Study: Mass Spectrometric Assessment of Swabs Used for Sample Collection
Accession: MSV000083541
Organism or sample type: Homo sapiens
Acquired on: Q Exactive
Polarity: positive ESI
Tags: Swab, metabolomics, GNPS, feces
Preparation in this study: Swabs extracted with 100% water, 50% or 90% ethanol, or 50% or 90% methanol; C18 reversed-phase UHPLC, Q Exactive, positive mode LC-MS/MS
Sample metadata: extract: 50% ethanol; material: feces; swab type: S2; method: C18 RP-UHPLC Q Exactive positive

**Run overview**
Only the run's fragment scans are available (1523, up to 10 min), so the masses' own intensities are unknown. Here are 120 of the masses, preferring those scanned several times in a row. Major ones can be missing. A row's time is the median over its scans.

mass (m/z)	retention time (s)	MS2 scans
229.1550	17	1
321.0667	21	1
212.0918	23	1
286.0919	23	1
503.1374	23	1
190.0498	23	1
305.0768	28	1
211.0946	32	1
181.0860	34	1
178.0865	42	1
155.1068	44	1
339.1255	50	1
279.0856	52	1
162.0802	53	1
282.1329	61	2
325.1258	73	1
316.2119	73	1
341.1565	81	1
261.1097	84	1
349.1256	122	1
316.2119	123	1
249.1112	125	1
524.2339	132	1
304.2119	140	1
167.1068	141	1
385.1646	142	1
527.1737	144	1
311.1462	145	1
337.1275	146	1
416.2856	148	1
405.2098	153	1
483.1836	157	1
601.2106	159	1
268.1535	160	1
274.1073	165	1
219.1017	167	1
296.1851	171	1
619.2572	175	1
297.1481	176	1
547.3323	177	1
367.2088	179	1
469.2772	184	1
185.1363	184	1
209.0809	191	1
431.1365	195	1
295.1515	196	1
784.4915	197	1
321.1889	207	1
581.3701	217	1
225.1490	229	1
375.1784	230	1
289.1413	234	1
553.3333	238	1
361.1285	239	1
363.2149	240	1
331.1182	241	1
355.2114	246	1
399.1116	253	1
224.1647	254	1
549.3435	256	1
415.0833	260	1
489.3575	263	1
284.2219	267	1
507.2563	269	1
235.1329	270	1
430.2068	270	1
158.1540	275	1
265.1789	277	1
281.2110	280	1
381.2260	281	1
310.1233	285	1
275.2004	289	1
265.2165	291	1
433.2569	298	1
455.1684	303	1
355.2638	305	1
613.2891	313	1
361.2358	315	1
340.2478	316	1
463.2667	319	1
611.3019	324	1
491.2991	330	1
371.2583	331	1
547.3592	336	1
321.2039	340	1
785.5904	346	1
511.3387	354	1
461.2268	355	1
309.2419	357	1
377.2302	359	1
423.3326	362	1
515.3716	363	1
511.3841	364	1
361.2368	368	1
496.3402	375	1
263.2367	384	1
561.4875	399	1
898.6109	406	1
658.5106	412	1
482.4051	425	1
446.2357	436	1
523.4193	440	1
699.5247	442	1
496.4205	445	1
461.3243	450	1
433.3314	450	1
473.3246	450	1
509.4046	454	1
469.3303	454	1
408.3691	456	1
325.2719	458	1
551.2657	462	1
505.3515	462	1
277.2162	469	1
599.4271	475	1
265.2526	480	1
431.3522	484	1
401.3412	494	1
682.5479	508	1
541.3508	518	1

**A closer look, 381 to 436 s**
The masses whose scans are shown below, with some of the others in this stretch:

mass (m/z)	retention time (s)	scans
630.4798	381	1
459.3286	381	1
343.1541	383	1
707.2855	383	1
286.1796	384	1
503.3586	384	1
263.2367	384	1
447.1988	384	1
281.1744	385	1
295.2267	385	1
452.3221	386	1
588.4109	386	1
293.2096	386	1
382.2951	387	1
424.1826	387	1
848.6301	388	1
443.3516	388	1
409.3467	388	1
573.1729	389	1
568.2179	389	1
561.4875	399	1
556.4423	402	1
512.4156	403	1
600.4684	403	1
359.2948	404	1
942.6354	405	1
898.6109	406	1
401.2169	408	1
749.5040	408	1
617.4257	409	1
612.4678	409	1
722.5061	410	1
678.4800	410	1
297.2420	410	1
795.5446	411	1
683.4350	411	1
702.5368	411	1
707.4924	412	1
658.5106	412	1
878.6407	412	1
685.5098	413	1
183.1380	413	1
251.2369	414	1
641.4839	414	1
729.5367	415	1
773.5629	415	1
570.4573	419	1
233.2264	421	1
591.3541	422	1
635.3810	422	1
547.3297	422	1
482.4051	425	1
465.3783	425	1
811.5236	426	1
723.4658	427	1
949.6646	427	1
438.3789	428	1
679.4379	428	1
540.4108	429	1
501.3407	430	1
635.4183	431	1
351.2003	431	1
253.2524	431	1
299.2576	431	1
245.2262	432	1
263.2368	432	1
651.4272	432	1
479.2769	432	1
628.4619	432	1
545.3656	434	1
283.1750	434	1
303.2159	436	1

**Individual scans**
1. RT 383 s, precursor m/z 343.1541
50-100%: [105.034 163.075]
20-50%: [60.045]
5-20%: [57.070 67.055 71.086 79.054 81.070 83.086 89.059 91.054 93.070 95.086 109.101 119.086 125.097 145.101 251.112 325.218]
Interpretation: The ion is C20H23O5+. Confidence 0.99. Class: Benzene and substituted derivatives.
Annotated peaks: m/z 57.070 C4H9+; m/z 67.055 C5H7+; m/z 71.086 C5H11+; m/z 79.054 C6H7+; m/z 81.070 C6H9+; m/z 83.086 C6H11+; m/z 91.054 C7H7+; m/z 93.070 C7H9+; m/z 95.086 C7H11+; m/z 105.034 C7H5O+; m/z 109.101 C8H13+; m/z 119.086 C9H11+; m/z 125.097 C8H13O+; m/z 145.101 C11H13+; m/z 163.075 C10H11O2+

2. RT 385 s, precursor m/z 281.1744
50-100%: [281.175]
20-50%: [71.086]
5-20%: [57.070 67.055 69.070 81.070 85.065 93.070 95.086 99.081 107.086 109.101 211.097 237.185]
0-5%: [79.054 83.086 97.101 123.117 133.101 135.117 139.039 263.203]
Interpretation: C16H25O4+; most likely C16H24O4 as [M+H]+. No structure assigned. Confidence 0.96.
Annotated peaks: m/z 57.070 C4H9+; m/z 67.055 C5H7+; m/z 69.070 C5H9+; m/z 71.086 C5H11+; m/z 79.054 C6H7+; m/z 81.070 C6H9+; m/z 83.086 C6H11+; m/z 85.065 C5H9O+; m/z 93.070 C7H9+; m/z 95.086 C7H11+; m/z 97.101 C7H13+; m/z 99.081 C6H11O+; m/z 107.086 C8H11+; m/z 109.101 C8H13+; m/z 123.117 C9H15+; m/z 133.101 C10H13+; m/z 135.117 C10H15+; m/z 139.039 C7H7O3+; m/z 211.097 C11H15O4+ (loss of C5H10); m/z 237.185 C15H25O2+ (loss of CO2); m/z 281.175 C16H25O4+ precursor

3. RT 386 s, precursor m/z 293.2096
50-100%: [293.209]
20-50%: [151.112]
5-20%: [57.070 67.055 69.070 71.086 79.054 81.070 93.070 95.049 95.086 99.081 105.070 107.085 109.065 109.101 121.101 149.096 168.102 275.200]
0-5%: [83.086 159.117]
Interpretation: Precursor loses H2O to 275.200. Fragments with one fitting formula: 159.117 C12H15+, 151.112 C10H15O+, 149.096 C10H13O+, 121.101 C9H13+, 109.101 C8H13+, 109.065 C7H9O+, 107.085 C8H11+, 105.070 C8H9+, 99.081 C6H11O+, 95.086 C7H11+, 95.049 C6H7O+, 93.070 C7H9+, 83.086 C6H11+, 81.070 C6H9+, 79.054 C6H7+, 71.086 C5H11+, 69.070 C5H9+, 67.055 C5H7+, 57.070 C4H9+.

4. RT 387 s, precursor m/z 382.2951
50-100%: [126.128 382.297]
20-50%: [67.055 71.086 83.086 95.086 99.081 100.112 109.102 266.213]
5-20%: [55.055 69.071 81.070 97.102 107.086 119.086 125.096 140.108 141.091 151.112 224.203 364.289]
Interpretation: The ion is C22H40NO4+. Confidence 0.98.
Annotated peaks: m/z 55.055 C4H7+; m/z 67.055 C5H7+; m/z 69.071 C5H9+; m/z 71.086 C5H11+; m/z 81.070 C6H9+; m/z 83.086 C6H11+; m/z 95.086 C7H11+; m/z 97.102 C7H13+; m/z 99.081 C6H11O+; m/z 100.112 C6H14N+; m/z 107.086 C8H11+; m/z 109.102 C8H13+; m/z 119.086 C9H11+; m/z 125.096 C8H13O+; m/z 126.128 C8H16N+; m/z 140.108 C8H14NO+; m/z 141.091 C8H13O2+; m/z 151.112 C10H15O+; m/z 266.213 C16H28NO2+; m/z 382.297 C22H40NO4+ precursor

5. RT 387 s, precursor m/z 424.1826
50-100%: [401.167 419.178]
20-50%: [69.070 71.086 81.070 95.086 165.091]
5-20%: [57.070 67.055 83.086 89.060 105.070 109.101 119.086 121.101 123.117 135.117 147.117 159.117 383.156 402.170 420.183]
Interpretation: Fragments with one fitting formula: 159.117 C12H15+, 147.117 C11H15+, 135.117 C10H15+, 123.117 C9H15+, 121.101 C9H13+, 119.086 C9H11+, 109.101 C8H13+, 105.070 C8H9+, 95.086 C7H11+, 89.060 C4H9O2+, 83.086 C6H11+, 81.070 C6H9+, 71.086 C5H11+, 69.070 C5H9+, 67.055 C5H7+, 57.070 C4H9+.

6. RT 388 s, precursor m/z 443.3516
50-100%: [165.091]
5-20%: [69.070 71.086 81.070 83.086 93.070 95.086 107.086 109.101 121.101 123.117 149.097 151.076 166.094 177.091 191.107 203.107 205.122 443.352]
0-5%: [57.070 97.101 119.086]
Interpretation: The ion is C29H47O3+. Confidence 1.00. Class: Prenol lipids.
Annotated peaks: m/z 57.070 C4H9+; m/z 69.070 C5H9+; m/z 71.086 C5H11+; m/z 81.070 C6H9+; m/z 83.086 C6H11+; m/z 93.070 C7H9+; m/z 95.086 C7H11+; m/z 97.101 C7H13+; m/z 107.086 C8H11+; m/z 109.101 C8H13+; m/z 119.086 C9H11+; m/z 121.101 C9H13+; m/z 123.117 C9H15+; m/z 149.097 C10H13O+; m/z 151.076 C9H11O2+; m/z 165.091 C10H13O2+; m/z 177.091 C11H13O2+; m/z 191.107 C12H15O2+; m/z 203.107 C13H15O2+; m/z 205.122 C13H17O2+; m/z 443.352 C29H47O3+ precursor

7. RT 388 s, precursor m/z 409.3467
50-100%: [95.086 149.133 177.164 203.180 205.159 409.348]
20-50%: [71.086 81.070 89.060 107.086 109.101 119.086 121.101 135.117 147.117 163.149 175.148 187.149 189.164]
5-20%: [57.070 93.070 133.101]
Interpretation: The ion is C29H45O+. Confidence 0.99. Class: Prenol lipids.
Annotated peaks: m/z 57.070 C4H9+; m/z 71.086 C5H11+; m/z 81.070 C6H9+; m/z 93.070 C7H9+; m/z 95.086 C7H11+; m/z 107.086 C8H11+; m/z 109.101 C8H13+; m/z 119.086 C9H11+; m/z 121.101 C9H13+; m/z 133.101 C10H13+; m/z 135.117 C10H15+; m/z 147.117 C11H15+; m/z 149.133 C11H17+; m/z 163.149 C12H19+; m/z 175.148 C13H19+; m/z 177.164 C13H21+; m/z 187.149 C14H19+; m/z 189.164 C14H21+; m/z 203.180 C15H23+; m/z 205.159 C14H21O+; m/z 409.348 C29H45O+ precursor
Candidates for C29H44O [M+H]+, with the chance of each: 24-Norursa-3,12-dien-11-one, CC1=CCCC2(C)C1CCC1(C)C2C(=O)C=C2C3C(C)C(C)CCC3(C)CCC21C: 17%; CC1(C)CCC2=C(C1)C1=CCC3C4(C)CCC(=O)C(C)(C)C4CCC3(C)C1(C)CC2 (in silico): 3%; none of these: 80%

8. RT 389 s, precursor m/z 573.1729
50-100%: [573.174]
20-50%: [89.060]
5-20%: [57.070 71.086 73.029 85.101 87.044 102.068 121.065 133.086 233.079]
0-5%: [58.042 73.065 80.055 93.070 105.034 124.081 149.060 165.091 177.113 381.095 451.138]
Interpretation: C30H30NaO10+; most likely C30H30O10 as [M+Na]+. No structure assigned. Another ion of the same compound would help confirm this. Confidence 0.92.
Annotated peaks: m/z 57.070 C4H9+; m/z 71.086 C5H11+; m/z 73.029 C3H5O2+; m/z 73.065 C4H9O+; m/z 85.101 C6H13+; m/z 87.044 C4H7O2+; m/z 89.060 C4H9O2+; m/z 93.070 C7H9+; m/z 105.034 C7H5O+; m/z 121.065 C8H9O+; m/z 133.086 C6H13O3+; m/z 149.060 C9H9O2+; m/z 165.091 C10H13O2+; m/z 177.113 C8H17O4+; m/z 233.079 C11H14NaO4+; m/z 381.095 C19H18NaO7+; m/z 573.174 C30H30NaO10+ precursor

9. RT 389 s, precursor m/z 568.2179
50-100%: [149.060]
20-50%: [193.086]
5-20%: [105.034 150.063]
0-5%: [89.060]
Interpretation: Elutes with scan 8, and the two masses fit one molecule, C30H30O10, as [M+Na]+ there and [M+NH4]+ here. That would make the ion C30H34NO10+.
Annotated peaks: m/z 105.034 C7H5O+; m/z 149.060 C9H9O2+; m/z 193.086 C11H13O3+
Candidates for C30H30O10 [M+NH4]+, with the chance of each: O=C(OCCOCCOC(=O)c1ccccc1C(=O)OCCOCCOC(=O)c1ccccc1)c1ccccc1 (in silico): 19%; none of these: 81%

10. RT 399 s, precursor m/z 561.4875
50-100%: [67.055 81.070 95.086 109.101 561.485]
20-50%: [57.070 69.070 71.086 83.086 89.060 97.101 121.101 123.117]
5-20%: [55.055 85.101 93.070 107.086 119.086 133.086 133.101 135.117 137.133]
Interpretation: The ion is C36H65O4+. Confidence 1.00.
Annotated peaks: m/z 55.055 C4H7+; m/z 57.070 C4H9+; m/z 67.055 C5H7+; m/z 69.070 C5H9+; m/z 71.086 C5H11+; m/z 81.070 C6H9+; m/z 83.086 C6H11+; m/z 85.101 C6H13+; m/z 93.070 C7H9+; m/z 95.086 C7H11+; m/z 97.101 C7H13+; m/z 107.086 C8H11+; m/z 109.101 C8H13+; m/z 119.086 C9H11+; m/z 121.101 C9H13+; m/z 123.117 C9H15+; m/z 133.101 C10H13+; m/z 135.117 C10H15+; m/z 137.133 C10H17+; m/z 561.485 C36H65O4+ precursor

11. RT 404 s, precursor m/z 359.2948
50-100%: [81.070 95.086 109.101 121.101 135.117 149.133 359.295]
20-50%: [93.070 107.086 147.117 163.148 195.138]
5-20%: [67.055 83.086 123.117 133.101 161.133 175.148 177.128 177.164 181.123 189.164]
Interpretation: Level 2: Lithocholic acid | C24H40O3 | [M+H-H2O]+ | CC(CCC(=O)O)C1CCC2C3CCC4CC(O)CCC4(C)C3CCC12C. Compound class: Lipids and lipid-like molecules > Steroids and steroid derivatives.
Annotated peaks: m/z 67.055 C5H7+; m/z 81.070 C6H9+; m/z 83.086 C6H11+; m/z 93.070 C7H9+; m/z 95.086 C7H11+; m/z 107.086 C8H11+; m/z 109.101 C8H13+; m/z 121.101 C9H13+; m/z 123.117 C9H15+; m/z 133.101 C10H13+; m/z 135.117 C10H15+; m/z 147.117 C11H15+; m/z 149.133 C11H17+; m/z 161.133 C12H17+; m/z 163.148 C12H19+; m/z 175.148 C13H19+; m/z 177.128 C12H17O+; m/z 177.164 C13H21+; m/z 181.123 C11H17O2+; m/z 189.164 C14H21+; m/z 195.138 C12H19O2+; m/z 359.295 C24H39O2+ precursor

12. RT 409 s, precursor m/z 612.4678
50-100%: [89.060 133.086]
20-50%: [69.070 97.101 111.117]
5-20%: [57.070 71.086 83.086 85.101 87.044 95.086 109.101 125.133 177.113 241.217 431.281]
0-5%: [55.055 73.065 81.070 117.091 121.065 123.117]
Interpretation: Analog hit: Polidocanol | CCCCCCCCCCCCOCCOCCOCCOCCOCCOCCOCCOCCOCCO | [M+NH4]+ | delta +12.0000 | +C. Formula C31H62O10, [M+NH4]+. Treat the relationship as a lead only.
Annotated peaks: m/z 55.055 C4H7+; m/z 57.070 C4H9+; m/z 69.070 C5H9+; m/z 71.086 C5H11+; m/z 73.065 C4H9O+; m/z 81.070 C6H9+; m/z 83.086 C6H11+; m/z 85.101 C6H13+; m/z 87.044 C4H7O2+; m/z 89.060 C4H9O2+; m/z 95.086 C7H11+; m/z 97.101 C7H13+; m/z 109.101 C8H13+; m/z 111.117 C8H15+; m/z 117.091 C6H13O2+; m/z 123.117 C9H15+; m/z 125.133 C9H17+; m/z 133.086 C6H13O3+; m/z 177.113 C8H17O4+

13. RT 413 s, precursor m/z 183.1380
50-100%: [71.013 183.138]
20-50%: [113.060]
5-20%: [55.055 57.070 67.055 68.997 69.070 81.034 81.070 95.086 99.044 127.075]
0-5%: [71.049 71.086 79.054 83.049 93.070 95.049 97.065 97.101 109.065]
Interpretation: The ion is C11H19O2+. Confidence 1.00.
Annotated peaks: m/z 55.055 C4H7+; m/z 57.070 C4H9+; m/z 67.055 C5H7+; m/z 68.997 C3HO2+; m/z 69.070 C5H9+; m/z 71.013 C3H3O2+; m/z 71.049 C4H7O+; m/z 71.086 C5H11+; m/z 79.054 C6H7+; m/z 81.034 C5H5O+; m/z 81.070 C6H9+; m/z 83.049 C5H7O+; m/z 93.070 C7H9+ (loss of C4H10O2); m/z 95.049 C6H7O+ (loss of C5H12O); m/z 95.086 C7H11+ (loss of C4H8O2); m/z 97.065 C6H9O+ (loss of C5H10O); m/z 97.101 C7H13+ (loss of C4H6O2); m/z 99.044 C5H7O2+ (loss of C6H12); m/z 113.060 C6H9O2+ (loss of C5H10); m/z 127.075 C7H11O2+ (loss of C4H8); m/z 183.138 C11H19O2+ precursor

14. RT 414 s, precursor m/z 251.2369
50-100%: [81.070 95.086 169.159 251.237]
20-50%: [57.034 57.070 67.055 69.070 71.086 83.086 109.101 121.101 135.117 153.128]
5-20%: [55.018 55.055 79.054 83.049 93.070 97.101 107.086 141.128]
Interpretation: C17H31O+; most likely C17H30O as [M+H]+. No structure assigned. Confidence 0.85. Class: Organooxygen compounds.
Annotated peaks: m/z 55.018 C3H3O+; m/z 55.055 C4H7+; m/z 57.034 C3H5O+; m/z 57.070 C4H9+; m/z 67.055 C5H7+; m/z 69.070 C5H9+; m/z 71.086 C5H11+; m/z 79.054 C6H7+; m/z 81.070 C6H9+; m/z 83.049 C5H7O+; m/z 83.086 C6H11+; m/z 93.070 C7H9+; m/z 95.086 C7H11+; m/z 97.101 C7H13+; m/z 107.086 C8H11+; m/z 109.101 C8H13+; m/z 121.101 C9H13+; m/z 135.117 C10H15+; m/z 141.128 C9H17O+; m/z 153.128 C10H17O+ (loss of C7H14); m/z 169.159 C11H21O+ (loss of C6H10); m/z 251.237 C17H31O+ precursor
Candidates for C17H30O [M+H]+, with the chance of each: CCCCCCCCC(=O)C=CC1CCCCC1 (in silico): 11%; none of these: 89%

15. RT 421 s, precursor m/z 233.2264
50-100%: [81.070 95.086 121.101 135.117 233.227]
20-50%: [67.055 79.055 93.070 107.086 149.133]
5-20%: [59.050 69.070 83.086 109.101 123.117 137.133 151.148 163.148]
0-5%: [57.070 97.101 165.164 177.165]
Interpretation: The ion is C17H29+. Confidence 1.00.
Annotated peaks: m/z 57.070 C4H9+; m/z 67.055 C5H7+; m/z 69.070 C5H9+; m/z 79.055 C6H7+; m/z 81.070 C6H9+; m/z 83.086 C6H11+; m/z 93.070 C7H9+; m/z 95.086 C7H11+; m/z 97.101 C7H13+; m/z 107.086 C8H11+; m/z 109.101 C8H13+; m/z 121.101 C9H13+; m/z 123.117 C9H15+; m/z 135.117 C10H15+ (loss of C7H14); m/z 137.133 C10H17+ (loss of C7H12); m/z 149.133 C11H17+ (loss of C6H12); m/z 151.148 C11H19+ (loss of C6H10); m/z 163.148 C12H19+ (loss of C5H10); m/z 165.164 C12H21+ (loss of C5H8); m/z 177.165 C13H21+ (loss of C4H8); m/z 233.227 C17H29+ precursor

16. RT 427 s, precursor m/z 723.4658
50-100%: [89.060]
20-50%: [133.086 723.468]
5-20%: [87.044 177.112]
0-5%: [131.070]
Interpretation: Ranked ion formulas (unconfirmed): C38H68NaO11+, score 0.46; C40H67O11+, score 0.19. Fragments with one fitting formula: 133.086 C6H13O3+, 89.060 C4H9O2+, 87.044 C4H7O2+. Often a marker: 133.086 (polyethylene glycol unit), 89.060 (polyethylene glycol unit); isomers are possible.

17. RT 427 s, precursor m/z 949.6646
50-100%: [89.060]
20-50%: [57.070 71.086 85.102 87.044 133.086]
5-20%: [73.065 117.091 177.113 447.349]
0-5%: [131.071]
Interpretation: The ion is C47H97O18+. Confidence 0.95.
Annotated peaks: m/z 57.070 C4H9+; m/z 71.086 C5H11+; m/z 73.065 C4H9O+; m/z 85.102 C6H13+; m/z 87.044 C4H7O2+; m/z 89.060 C4H9O2+; m/z 117.091 C6H13O2+; m/z 131.071 C6H11O3+; m/z 133.086 C6H13O3+; m/z 177.113 C8H17O4+; m/z 447.349 C28H47O4+

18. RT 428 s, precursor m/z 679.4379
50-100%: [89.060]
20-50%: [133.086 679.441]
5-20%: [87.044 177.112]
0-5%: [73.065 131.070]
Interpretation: Best ion formula, uncertain: C33H68KO11+. Another ion of the same compound would help confirm this. Confidence 0.66.
Annotated peaks: m/z 87.044 C4H7O2+; m/z 89.060 C4H9O2+; m/z 131.070 C6H11O3+; m/z 133.086 C6H13O3+; m/z 177.112 C8H17O4+; m/z 679.441 C33H68KO11+ precursor

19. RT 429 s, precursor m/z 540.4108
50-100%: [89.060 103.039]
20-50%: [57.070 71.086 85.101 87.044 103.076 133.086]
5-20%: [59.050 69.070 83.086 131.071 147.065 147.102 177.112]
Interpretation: [M+NH4]+ of C27H54O9; a weak lead is CCCCCCCCCCCCCOCCOCCOCCOCCOCCOCCOCC(=O)O or something close to it. Confidence 0.68. Class: Carboxylic acids and derivatives.
Annotated peaks: m/z 57.070 C4H9+; m/z 59.050 C3H7O+; m/z 69.070 C5H9+; m/z 71.086 C5H11+; m/z 83.086 C6H11+; m/z 85.101 C6H13+; m/z 87.044 C4H7O2+; m/z 89.060 C4H9O2+; m/z 103.039 C4H7O3+; m/z 103.076 C5H11O2+; m/z 131.071 C6H11O3+; m/z 133.086 C6H13O3+; m/z 147.065 C6H11O4+; m/z 147.102 C7H15O3+; m/z 177.112 C8H17O4+

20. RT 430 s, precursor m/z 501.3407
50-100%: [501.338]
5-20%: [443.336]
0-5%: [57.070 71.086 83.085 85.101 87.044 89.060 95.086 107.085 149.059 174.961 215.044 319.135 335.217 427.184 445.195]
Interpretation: [M+Na]+ of C25H50O8; a weak lead is CCCCCCCCCCCCCOCCOCCOCCOCCOCCOCC(=O)O or something close to it. Confidence 0.67. Class: Carboxylic acids and derivatives.
Annotated peaks: m/z 57.070 C4H9+; m/z 71.086 C5H11+; m/z 83.085 C6H11+; m/z 85.101 C6H13+; m/z 87.044 C4H7O2+; m/z 89.060 C4H9O2+; m/z 95.086 C7H11+; m/z 107.085 C8H11+; m/z 149.059 C9H9O2+; m/z 443.336 C23H48NaO6+ (loss of C2H2O2); m/z 501.338 C25H50NaO8+ precursor

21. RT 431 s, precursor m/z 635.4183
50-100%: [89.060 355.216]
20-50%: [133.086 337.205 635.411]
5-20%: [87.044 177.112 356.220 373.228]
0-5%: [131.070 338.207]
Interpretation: Fragments with one fitting formula: 133.086 C6H13O3+, 89.060 C4H9O2+, 87.044 C4H7O2+. Often a marker: 133.086 (polyethylene glycol unit), 89.060 (polyethylene glycol unit); isomers are possible.

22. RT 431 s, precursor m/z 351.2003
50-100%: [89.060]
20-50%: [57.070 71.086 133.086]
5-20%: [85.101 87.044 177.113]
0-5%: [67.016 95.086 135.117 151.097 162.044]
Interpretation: Ranked ion formulas (unconfirmed): C16H31O8+, score 0.27. Fragments with one fitting formula: 133.086 C6H13O3+, 89.060 C4H9O2+, 87.044 C4H7O2+, 85.101 C6H13+, 71.086 C5H11+, 57.070 C4H9+. Often a marker: 133.086 (polyethylene glycol unit), 89.060 (polyethylene glycol unit); isomers are possible.

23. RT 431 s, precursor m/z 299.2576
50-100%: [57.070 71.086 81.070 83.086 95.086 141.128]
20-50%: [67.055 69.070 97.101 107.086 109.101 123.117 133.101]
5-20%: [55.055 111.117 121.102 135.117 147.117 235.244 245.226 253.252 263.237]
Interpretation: C18H35O3+; most likely C18H34O3 as [M+H]+. No structure assigned. Confidence 0.82. Class: Fatty Acyls.
Annotated peaks: m/z 55.055 C4H7+; m/z 57.070 C4H9+; m/z 67.055 C5H7+; m/z 69.070 C5H9+; m/z 71.086 C5H11+; m/z 81.070 C6H9+; m/z 83.086 C6H11+; m/z 95.086 C7H11+; m/z 97.101 C7H13+; m/z 107.086 C8H11+; m/z 109.101 C8H13+; m/z 111.117 C8H15+; m/z 121.102 C9H13+; m/z 123.117 C9H15+; m/z 133.101 C10H13+; m/z 135.117 C10H15+; m/z 141.128 C9H17O+; m/z 147.117 C11H15+; m/z 245.226 C18H29+ (loss of 3 H2O); m/z 263.237 C18H31O+ (loss of 2 H2O)

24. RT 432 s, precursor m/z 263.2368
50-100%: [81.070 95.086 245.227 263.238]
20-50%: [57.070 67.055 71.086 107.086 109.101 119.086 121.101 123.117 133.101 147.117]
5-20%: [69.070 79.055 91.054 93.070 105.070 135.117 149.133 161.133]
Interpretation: Appears at about the same time as scan 23, and the two masses fit one molecule, C18H34O3, as [M+H]+ there and [M+H-2H2O]+ here. That would make the ion C18H31O+.
Annotated peaks: m/z 57.070 C4H9+; m/z 67.055 C5H7+; m/z 69.070 C5H9+; m/z 71.086 C5H11+; m/z 79.055 C6H7+; m/z 81.070 C6H9+; m/z 91.054 C7H7+; m/z 93.070 C7H9+; m/z 95.086 C7H11+; m/z 105.070 C8H9+; m/z 107.086 C8H11+; m/z 109.101 C8H13+; m/z 119.086 C9H11+; m/z 121.101 C9H13+; m/z 123.117 C9H15+; m/z 133.101 C10H13+; m/z 135.117 C10H15+; m/z 147.117 C11H15+; m/z 149.133 C11H17+; m/z 161.133 C12H17+; m/z 245.227 C18H29+ (loss of H2O); m/z 263.238 C18H31O+ precursor

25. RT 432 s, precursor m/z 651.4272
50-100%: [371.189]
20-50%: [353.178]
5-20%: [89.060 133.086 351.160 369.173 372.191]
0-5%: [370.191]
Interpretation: Fragments with one fitting formula: 133.086 C6H13O3+, 89.060 C4H9O2+. Often a marker: 89.060 (polyethylene glycol unit); isomers are possible.

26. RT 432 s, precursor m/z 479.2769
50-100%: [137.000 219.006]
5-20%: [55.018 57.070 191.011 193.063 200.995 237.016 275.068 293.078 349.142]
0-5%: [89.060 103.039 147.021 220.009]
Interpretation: Ranked ion formulas (unconfirmed): C23H44O8P+, score 0.78; C28H40NaO5+, score 0.11. If right, neutral C23H43O8P, [M+H]+. Assuming C23H44O8P+: fragment formulas: 349.142 C15H26O7P+, 293.078 C11H18O7P+, 237.016 C7H10O7P+, 219.006 C7H8O6P+, 200.995 C7H6O5P+, 193.063 C7H14O4P+, 191.011 C6H8O5P+, 137.000 C3H6O4P+, 103.039 C4H7O3+, 57.070 C4H9+, 55.018 C3H3O+.

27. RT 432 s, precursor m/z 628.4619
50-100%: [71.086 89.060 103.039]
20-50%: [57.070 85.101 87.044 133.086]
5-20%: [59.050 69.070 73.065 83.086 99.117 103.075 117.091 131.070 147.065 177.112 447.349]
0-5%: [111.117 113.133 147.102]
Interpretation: [M+NH4]+ of C31H62O11; a weak lead is CCCCCCCCCCCCCOCCOCCOCCOCCOCCOCCOCCOCCOCC(=O)O or something close to it. Confidence 0.58. Class: Carboxylic acids and derivatives.
Annotated peaks: m/z 57.070 C4H9+; m/z 59.050 C3H7O+; m/z 69.070 C5H9+; m/z 71.086 C5H11+; m/z 73.065 C4H9O+; m/z 83.086 C6H11+; m/z 85.101 C6H13+; m/z 87.044 C4H7O2+; m/z 89.060 C4H9O2+; m/z 99.117 C7H15+; m/z 103.039 C4H7O3+; m/z 103.075 C5H11O2+; m/z 111.117 C8H15+; m/z 113.133 C8H17+; m/z 117.091 C6H13O2+; m/z 131.070 C6H11O3+; m/z 133.086 C6H13O3+; m/z 147.065 C6H11O4+; m/z 147.102 C7H15O3+; m/z 177.112 C8H17O4+

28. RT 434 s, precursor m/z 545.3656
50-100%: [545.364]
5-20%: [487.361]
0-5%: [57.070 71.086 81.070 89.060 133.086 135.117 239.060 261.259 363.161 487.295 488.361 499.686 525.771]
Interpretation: Elutes with scan 19, and the two masses fit one molecule, C27H54O9, as [M+NH4]+ there and [M+Na]+ here. Likely CCCCCCCCCCCCCOCCOCCOCCOCCOCCOCCOCC(=O)O or a close isomer (C27H54O9, [M+Na]+). Confidence 0.70. Class: Carboxylic acids and derivatives.
Annotated peaks: m/z 57.070 C4H9+; m/z 71.086 C5H11+; m/z 81.070 C6H9+; m/z 89.060 C4H9O2+; m/z 133.086 C6H13O3+; m/z 135.117 C10H15+; m/z 487.361 C25H52NaO7+ (loss of C2H2O2); m/z 545.364 C27H54NaO9+ precursor

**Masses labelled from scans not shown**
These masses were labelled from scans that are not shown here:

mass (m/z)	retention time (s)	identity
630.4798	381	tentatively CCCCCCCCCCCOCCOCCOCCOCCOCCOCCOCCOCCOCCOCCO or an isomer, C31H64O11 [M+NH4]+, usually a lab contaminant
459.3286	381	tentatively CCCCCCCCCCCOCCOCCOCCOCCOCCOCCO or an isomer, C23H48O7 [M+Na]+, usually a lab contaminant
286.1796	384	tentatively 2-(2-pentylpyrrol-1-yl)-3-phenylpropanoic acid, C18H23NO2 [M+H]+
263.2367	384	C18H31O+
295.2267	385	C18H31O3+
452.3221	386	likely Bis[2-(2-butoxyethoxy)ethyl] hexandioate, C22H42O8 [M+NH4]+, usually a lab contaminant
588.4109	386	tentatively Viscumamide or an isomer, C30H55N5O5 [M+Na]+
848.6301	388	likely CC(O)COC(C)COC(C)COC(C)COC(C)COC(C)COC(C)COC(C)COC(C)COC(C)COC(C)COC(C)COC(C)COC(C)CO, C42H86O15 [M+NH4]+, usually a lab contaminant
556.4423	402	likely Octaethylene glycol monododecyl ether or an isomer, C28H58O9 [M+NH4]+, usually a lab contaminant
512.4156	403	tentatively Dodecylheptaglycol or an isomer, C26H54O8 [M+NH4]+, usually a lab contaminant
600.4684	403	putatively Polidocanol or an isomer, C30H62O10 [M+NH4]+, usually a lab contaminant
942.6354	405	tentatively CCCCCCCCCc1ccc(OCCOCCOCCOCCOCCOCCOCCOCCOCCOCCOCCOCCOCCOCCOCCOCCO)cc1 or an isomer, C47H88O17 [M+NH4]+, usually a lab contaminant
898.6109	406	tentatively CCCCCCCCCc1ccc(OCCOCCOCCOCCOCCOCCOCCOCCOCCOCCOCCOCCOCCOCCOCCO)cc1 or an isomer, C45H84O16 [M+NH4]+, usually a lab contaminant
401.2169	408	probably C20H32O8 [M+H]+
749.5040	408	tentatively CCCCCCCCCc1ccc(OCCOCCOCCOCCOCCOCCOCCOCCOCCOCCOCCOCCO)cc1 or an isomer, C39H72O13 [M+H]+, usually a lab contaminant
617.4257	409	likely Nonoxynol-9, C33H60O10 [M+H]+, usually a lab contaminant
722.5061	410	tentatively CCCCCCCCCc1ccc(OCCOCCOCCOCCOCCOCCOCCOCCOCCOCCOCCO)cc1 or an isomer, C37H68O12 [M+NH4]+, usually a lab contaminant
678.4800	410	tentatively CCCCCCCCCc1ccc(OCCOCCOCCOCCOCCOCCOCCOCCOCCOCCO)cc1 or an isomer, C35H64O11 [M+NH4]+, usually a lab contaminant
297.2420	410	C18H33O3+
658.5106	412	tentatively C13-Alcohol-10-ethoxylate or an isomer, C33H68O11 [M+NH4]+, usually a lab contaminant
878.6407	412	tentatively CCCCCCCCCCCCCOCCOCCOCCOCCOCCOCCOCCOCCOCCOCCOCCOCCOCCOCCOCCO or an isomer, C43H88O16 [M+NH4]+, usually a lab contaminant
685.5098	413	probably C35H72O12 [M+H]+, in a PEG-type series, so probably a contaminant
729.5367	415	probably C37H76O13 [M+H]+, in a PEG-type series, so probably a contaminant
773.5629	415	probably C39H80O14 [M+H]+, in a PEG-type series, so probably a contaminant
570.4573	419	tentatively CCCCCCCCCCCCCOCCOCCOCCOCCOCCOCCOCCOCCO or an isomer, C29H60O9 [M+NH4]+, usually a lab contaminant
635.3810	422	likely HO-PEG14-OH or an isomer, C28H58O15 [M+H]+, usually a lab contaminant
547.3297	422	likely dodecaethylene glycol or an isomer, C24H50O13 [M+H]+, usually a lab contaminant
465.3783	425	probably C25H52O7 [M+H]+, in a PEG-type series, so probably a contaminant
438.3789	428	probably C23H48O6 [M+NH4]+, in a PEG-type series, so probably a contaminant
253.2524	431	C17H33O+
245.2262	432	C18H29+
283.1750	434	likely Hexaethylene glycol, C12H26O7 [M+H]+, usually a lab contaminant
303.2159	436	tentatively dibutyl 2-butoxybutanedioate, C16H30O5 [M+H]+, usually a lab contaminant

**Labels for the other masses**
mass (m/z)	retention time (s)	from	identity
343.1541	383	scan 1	C20H23O5+
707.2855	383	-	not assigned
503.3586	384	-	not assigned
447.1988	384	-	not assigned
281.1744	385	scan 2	probably C16H24O4 [M+H]+
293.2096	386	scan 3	not assigned
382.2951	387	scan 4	C22H40NO4+
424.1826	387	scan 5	not assigned
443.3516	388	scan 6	C29H47O3+
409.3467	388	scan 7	C29H45O+
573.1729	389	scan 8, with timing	probably [M+Na]+ of the molecule that gives 568.2179 (C30H30O10)
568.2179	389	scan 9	probably C30H30O10 [M+NH4]+
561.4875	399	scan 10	C36H65O4+
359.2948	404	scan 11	putatively Lithocholic acid, C24H40O3 [M+H-H2O]+
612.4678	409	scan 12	probably C31H62O10 [M+NH4]+
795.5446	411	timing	probably [M+Na]+ of the molecule that gives 773.5629 (C39H80O14), in a PEG-type series, so probably a contaminant
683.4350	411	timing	probably [M+Na]+ of the molecule that gives 678.4800 (C35H64O11), usually a lab contaminant
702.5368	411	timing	probably [M+NH4]+ of the molecule that gives 685.5098 (C35H72O12), in a PEG-type series, so probably a contaminant
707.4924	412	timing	probably [M+Na]+ of the molecule that gives 685.5098 (C35H72O12), in a PEG-type series, so probably a contaminant
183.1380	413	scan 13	C11H19O2+
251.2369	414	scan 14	probably C17H30O [M+H]+
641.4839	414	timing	probably [M+H]+ of the molecule that gives 658.5106 (tentatively C13-Alcohol-10-ethoxylate or an isomer), usually a lab contaminant
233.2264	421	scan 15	C17H29+
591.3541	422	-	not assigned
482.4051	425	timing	probably [M+NH4]+ of the molecule that gives 465.3783 (C25H52O7), in a PEG-type series, so probably a contaminant
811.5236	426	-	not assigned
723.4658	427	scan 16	not assigned
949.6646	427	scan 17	C47H97O18+, in a PEG-type series, so probably a contaminant
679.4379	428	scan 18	tentatively C33H68KO11+
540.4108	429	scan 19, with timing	probably [M+NH4]+ of the molecule that gives 545.3656 (likely CCCCCCCCCCCCCOCCOCCOCCOCCOCCOCCOCC(=O)O or an isomer), usually a lab contaminant
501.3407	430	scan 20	tentatively CCCCCCCCCCCCCOCCOCCOCCOCCOCCOCC(=O)O or an isomer, C25H50O8 [M+Na]+, usually a lab contaminant
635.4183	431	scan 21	not assigned
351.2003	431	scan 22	not assigned
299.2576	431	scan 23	probably C18H34O3 [M+H]+
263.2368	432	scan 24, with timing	probably [M+H-2H2O]+ of the molecule that gives 299.2576 (C18H34O3)
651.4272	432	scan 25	not assigned
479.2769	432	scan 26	not assigned
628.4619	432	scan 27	tentatively CCCCCCCCCCCCCOCCOCCOCCOCCOCCOCCOCCOCCOCC(=O)O or an isomer, C31H62O11 [M+NH4]+, usually a lab contaminant
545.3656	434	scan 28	likely CCCCCCCCCCCCCOCCOCCOCCOCCOCCOCCOCC(=O)O or an isomer, C27H54O9 [M+Na]+, usually a lab contaminant

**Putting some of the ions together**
- At 389 s, 2 masses probably come from one molecule, C30H30O10: 568.2179 [M+NH4]+ and 573.1729 [M+Na]+.
- At 410 s, 2 masses probably come from one molecule, tentatively CCCCCCCCCc1ccc(OCCOCCOCCOCCOCCOCCOCCOCCOCCOCCO)cc1 or an isomer (C35H64O11), usually a lab contaminant: 678.4800 [M+NH4]+ and 683.4350 [M+Na]+.
- At 412 s, 2 masses probably come from one molecule, tentatively C13-Alcohol-10-ethoxylate or an isomer (C33H68O11), usually a lab contaminant: 658.5106 [M+NH4]+ and 641.4839 [M+H]+.
- At 413 s, 3 masses probably come from one molecule, C35H72O12, in a PEG-type series, so probably a contaminant: 685.5098 [M+H]+, 707.4924 [M+Na]+ and 702.5368 [M+NH4]+.
- At 415 s, 2 masses probably come from one molecule, C39H80O14, in a PEG-type series, so probably a contaminant: 773.5629 [M+H]+ and 795.5446 [M+Na]+.
- At 425 s, 2 masses probably come from one molecule, C25H52O7, in a PEG-type series, so probably a contaminant: 465.3783 [M+H]+ and 482.4051 [M+NH4]+.
- At 431 s, 2 masses probably come from one molecule, C18H34O3: 299.2576 [M+H]+ and 263.2368 [M+H-2H2O]+.
- At 434 s, 2 masses probably come from one molecule, likely CCCCCCCCCCCCCOCCOCCOCCOCCOCCOCCOCC(=O)O or an isomer (C27H54O9), usually a lab contaminant: 545.3656 [M+Na]+ and 540.4108 [M+NH4]+.